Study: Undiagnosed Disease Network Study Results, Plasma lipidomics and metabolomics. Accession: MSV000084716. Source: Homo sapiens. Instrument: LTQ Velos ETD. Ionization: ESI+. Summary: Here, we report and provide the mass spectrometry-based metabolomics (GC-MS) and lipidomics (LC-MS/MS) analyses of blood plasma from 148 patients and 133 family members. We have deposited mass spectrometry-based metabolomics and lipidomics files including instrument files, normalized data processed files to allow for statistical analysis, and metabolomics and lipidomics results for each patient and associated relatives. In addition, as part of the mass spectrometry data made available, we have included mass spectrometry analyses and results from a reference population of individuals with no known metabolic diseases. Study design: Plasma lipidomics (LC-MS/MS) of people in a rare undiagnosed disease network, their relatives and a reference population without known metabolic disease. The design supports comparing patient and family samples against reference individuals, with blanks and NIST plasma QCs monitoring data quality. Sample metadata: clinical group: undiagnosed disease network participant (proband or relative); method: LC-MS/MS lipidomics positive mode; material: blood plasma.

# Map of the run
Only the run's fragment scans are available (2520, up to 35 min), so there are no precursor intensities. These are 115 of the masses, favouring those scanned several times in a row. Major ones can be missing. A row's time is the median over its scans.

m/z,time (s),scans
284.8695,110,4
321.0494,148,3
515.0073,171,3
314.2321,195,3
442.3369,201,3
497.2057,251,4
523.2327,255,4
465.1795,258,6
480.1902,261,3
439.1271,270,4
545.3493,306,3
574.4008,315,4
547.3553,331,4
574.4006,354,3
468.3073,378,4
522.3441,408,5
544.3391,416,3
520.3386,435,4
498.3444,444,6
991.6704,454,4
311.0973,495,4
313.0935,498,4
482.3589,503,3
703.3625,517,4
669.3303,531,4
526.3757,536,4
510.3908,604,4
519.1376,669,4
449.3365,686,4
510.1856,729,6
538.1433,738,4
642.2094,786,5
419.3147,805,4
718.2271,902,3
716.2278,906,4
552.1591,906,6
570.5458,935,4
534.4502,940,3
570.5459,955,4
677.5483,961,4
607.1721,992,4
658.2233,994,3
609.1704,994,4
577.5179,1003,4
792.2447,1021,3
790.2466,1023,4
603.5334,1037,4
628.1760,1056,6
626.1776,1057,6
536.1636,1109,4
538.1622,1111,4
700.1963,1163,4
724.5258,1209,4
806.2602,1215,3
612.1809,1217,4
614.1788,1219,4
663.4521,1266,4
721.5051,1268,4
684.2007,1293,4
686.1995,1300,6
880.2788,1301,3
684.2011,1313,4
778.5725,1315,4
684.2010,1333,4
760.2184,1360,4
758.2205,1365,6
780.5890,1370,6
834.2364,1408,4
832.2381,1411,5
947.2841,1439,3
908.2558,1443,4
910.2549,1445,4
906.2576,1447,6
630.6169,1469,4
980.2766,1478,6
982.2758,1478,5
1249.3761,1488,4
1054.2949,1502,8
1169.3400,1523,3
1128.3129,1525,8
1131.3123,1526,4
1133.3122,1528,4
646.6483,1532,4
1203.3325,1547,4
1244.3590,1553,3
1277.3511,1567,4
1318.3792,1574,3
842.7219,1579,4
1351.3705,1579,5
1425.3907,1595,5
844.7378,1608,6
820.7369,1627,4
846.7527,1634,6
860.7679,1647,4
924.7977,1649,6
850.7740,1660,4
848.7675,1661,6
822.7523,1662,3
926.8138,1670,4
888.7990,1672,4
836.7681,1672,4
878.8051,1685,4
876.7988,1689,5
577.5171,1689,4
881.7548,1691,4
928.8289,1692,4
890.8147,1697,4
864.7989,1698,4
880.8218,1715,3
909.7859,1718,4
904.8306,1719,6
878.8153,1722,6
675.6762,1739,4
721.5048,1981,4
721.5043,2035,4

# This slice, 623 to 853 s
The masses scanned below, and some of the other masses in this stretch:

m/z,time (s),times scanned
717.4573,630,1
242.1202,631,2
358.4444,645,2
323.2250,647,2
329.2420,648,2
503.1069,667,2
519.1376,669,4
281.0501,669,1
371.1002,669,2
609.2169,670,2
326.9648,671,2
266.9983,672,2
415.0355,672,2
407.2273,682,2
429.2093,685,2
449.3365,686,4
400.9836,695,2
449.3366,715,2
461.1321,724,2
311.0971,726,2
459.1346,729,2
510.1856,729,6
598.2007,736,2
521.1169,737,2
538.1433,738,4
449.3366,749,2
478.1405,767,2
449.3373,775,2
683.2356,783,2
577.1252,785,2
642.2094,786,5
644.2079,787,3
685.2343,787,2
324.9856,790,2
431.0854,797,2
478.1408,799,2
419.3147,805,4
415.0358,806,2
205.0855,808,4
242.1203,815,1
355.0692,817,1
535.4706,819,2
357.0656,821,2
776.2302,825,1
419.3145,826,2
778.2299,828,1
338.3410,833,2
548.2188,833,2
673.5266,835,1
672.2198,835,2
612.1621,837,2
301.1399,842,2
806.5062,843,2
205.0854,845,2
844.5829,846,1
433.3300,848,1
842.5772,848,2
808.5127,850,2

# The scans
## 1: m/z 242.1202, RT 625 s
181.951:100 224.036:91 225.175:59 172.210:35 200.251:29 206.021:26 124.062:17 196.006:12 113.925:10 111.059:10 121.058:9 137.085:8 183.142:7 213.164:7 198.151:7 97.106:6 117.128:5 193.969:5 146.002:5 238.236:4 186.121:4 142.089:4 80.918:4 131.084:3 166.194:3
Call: Best ion formula, uncertain: C12H20NO2S+. This scan alone may not settle the call. Much of the strong signal is not assigned to this ion.

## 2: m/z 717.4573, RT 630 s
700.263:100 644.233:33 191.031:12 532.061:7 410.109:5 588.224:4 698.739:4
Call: Best ion formula, uncertain: C42H61N4O6+. This scan alone may not settle the call. Much of the strong signal is not assigned to this ion.

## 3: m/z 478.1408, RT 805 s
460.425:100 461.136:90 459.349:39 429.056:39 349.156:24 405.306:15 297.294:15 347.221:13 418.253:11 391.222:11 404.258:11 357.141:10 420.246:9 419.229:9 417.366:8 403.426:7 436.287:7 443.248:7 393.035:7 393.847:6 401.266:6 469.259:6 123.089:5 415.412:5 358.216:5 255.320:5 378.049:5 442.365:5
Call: Reads as siloxane background ion. This scan alone may not settle the call.

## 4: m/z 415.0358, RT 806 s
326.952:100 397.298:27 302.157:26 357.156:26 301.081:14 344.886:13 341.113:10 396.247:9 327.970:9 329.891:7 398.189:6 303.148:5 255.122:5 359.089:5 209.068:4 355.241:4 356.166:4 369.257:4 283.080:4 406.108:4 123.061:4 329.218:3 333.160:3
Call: Reads as inorganic or metal-containing ion. This scan alone may not settle the call.

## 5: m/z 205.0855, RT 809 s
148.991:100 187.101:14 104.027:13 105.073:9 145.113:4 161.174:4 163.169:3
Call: Best ion formula, uncertain: C12H13O3+. This scan alone may not settle the call. Much of the strong signal is not assigned to this ion.

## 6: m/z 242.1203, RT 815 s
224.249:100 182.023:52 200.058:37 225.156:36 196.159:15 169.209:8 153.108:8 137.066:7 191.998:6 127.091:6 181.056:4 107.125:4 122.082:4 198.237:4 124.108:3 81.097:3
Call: Best ion formula, uncertain: C12H20NO2S+. This scan alone may not settle the call. Much of the strong signal is not assigned to this ion.

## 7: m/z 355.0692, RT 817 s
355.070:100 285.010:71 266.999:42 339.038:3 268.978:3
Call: Reads as siloxane background ion.

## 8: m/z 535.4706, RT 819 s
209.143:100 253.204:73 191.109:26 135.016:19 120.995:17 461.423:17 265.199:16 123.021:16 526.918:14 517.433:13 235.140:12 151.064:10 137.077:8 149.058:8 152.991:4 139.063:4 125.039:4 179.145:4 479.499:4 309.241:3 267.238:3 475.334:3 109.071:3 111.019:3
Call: Ion formula C34H63O4+; adduct and structure open. This scan alone may not settle the call. Much of the strong signal is not assigned to this ion.

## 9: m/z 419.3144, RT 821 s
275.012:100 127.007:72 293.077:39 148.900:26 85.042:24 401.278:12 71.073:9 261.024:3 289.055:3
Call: Ion formula C26H43O4+; adduct and structure open. This scan alone may not settle the call. Much of the strong signal is not assigned to this ion.

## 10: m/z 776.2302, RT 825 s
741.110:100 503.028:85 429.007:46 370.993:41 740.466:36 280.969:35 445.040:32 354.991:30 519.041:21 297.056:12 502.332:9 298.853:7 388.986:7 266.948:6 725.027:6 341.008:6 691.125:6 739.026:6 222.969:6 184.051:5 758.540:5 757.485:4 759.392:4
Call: Reads as siloxane background ion. This scan alone may not settle the call.

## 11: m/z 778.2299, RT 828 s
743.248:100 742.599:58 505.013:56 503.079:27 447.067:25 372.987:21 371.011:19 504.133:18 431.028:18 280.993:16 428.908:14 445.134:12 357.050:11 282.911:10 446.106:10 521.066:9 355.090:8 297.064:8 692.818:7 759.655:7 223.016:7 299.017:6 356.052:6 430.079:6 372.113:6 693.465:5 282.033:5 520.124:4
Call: Reads as siloxane background ion. This scan alone may not settle the call.

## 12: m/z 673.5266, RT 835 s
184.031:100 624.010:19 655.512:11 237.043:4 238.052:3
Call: Likely the lipid SM 32:2;O2 (C37H73N2O6P, [M+H]+). This ion alone may not settle the call.

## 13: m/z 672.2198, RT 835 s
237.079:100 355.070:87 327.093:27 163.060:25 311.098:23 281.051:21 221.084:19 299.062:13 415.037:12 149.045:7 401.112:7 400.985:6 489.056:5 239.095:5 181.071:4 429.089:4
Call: Fragments with one fitting formula: 163.060 C6H11O5+, 149.045 C5H9O5+. Possible markers: 163.060 (hexose oxonium).

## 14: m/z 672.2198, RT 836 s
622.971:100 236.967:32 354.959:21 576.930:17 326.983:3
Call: Reads as siloxane background ion. This scan alone may not settle the call.

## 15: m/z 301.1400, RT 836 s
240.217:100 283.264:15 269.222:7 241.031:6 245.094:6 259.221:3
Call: Ion formula C16H22NaO4+; adduct and structure open. This ion alone may not settle the call.

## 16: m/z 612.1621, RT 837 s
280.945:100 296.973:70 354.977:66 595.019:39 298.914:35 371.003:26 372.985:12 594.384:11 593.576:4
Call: Reads as siloxane background ion. This scan alone may not settle the call.

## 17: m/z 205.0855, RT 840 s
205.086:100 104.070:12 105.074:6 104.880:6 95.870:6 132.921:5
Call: Best ion formula, uncertain: C12H13O3+. This scan alone may not settle the call.

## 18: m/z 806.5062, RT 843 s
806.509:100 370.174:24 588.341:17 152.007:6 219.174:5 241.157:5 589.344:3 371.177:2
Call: [M+Na]+ of C48H69N3O6; a weak lead is CC(C)Cc1cc(Cn2c(=O)n(Cc3cc(CC(C)C)c(O)c(C(C)(C)C)c3)c(=O)n(Cc3cc(CC(C)C)c(O)c(C(C)(C)C)c3)c2=O)cc(C(C)(C)C)c1O or something close to it.
Peak formulas, by exact mass:
- m/z 152.007 C3H3N3NaO3+
- m/z 219.174 C15H23O+
- m/z 241.157 C15H22NaO+
- m/z 370.174 C18H25N3NaO4+
- m/z 806.509 precursor

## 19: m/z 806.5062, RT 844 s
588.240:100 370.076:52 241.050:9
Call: Best ion formula, uncertain: C48H69N3NaO6+. This scan alone may not settle the call.

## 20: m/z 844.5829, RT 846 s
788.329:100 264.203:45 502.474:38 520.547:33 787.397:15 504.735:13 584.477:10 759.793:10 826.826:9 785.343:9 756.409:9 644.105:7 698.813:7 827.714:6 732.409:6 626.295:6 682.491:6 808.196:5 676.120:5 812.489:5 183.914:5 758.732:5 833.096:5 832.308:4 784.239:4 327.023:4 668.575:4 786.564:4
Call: Best ion formula, uncertain: C49H83NO8P+. Much of the strong signal is not assigned to this ion.

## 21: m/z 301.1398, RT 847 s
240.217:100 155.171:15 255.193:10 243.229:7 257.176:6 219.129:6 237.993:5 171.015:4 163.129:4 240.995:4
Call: Best ion formula, uncertain: C16H22NaO4+. This ion alone may not settle the call.

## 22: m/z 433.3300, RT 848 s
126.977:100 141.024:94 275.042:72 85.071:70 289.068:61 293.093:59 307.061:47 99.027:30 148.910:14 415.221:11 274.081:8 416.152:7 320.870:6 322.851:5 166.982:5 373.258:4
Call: Best ion formula, uncertain: C27H45O4+. This scan alone may not settle the call. Much of the strong signal is not assigned to this ion.

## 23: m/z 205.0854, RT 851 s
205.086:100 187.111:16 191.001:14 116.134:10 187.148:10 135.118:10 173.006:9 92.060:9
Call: Best ion formula, uncertain: C12H13O3+. This scan alone may not settle the call.

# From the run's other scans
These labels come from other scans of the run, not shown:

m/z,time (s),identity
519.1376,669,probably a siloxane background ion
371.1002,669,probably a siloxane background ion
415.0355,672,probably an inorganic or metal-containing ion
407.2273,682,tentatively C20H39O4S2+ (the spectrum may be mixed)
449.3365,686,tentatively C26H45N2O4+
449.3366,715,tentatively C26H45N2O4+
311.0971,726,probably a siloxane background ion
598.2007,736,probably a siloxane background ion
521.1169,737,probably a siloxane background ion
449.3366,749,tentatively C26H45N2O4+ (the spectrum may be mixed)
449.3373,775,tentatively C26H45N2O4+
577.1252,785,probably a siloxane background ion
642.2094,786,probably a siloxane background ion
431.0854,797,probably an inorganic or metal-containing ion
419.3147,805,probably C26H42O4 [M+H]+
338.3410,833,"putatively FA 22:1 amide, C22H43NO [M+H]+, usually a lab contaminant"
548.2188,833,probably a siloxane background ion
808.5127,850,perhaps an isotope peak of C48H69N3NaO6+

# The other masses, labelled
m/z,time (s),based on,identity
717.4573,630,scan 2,tentatively C42H61N4O6+ (the spectrum may be mixed)
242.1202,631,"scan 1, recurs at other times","tentatively C12H20NO2S+ (the spectrum may be mixed) (perhaps background, or a peak's tail)"
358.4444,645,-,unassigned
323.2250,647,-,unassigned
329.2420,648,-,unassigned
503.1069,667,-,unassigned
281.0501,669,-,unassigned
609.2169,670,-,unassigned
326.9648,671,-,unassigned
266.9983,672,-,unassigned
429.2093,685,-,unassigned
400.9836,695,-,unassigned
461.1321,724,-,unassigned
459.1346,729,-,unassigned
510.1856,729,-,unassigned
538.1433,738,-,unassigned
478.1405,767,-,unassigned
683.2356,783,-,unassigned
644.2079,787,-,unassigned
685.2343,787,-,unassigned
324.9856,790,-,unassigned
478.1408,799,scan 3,probably a siloxane background ion
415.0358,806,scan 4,probably an inorganic or metal-containing ion
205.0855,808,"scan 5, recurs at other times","tentatively C12H13O3+ (the spectrum may be mixed) (perhaps background, or a peak's tail)"
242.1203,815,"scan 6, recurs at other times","tentatively C12H20NO2S+ (the spectrum may be mixed) (perhaps background, or a peak's tail)"
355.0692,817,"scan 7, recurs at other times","probably a siloxane background ion (perhaps background, or a peak's tail)"
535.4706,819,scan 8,probably C34H63O4+ (the spectrum may be mixed)
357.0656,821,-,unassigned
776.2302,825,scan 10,probably a siloxane background ion
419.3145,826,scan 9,probably C26H43O4+ (the spectrum may be mixed)
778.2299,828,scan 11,probably a siloxane background ion
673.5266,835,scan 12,"likely SM 32:2;O2, C37H73N2O6P [M+H]+"
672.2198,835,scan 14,probably a siloxane background ion
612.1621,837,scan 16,probably a siloxane background ion
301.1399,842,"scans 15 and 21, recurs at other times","probably C16H22NaO4+ (perhaps background, or a peak's tail)"
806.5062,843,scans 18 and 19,"tentatively CC(C)Cc1cc(Cn2c(=O)n(Cc3cc(CC(C)C)c(O)c(C(C)(C)C)c3)c(=O)n(Cc3cc(CC(C)C)c(O)c(C(C)(C)C)c3)c2=O)cc(C(C)(C)C)c1O or an isomer, C48H69N3O6 [M+Na]+, usually a lab contaminant"
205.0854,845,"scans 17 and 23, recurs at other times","tentatively C12H13O3+ (perhaps background, or a peak's tail)"
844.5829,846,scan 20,tentatively C49H83NO8P+ (the spectrum may be mixed)
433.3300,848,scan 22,tentatively C27H45O4+ (the spectrum may be mixed)
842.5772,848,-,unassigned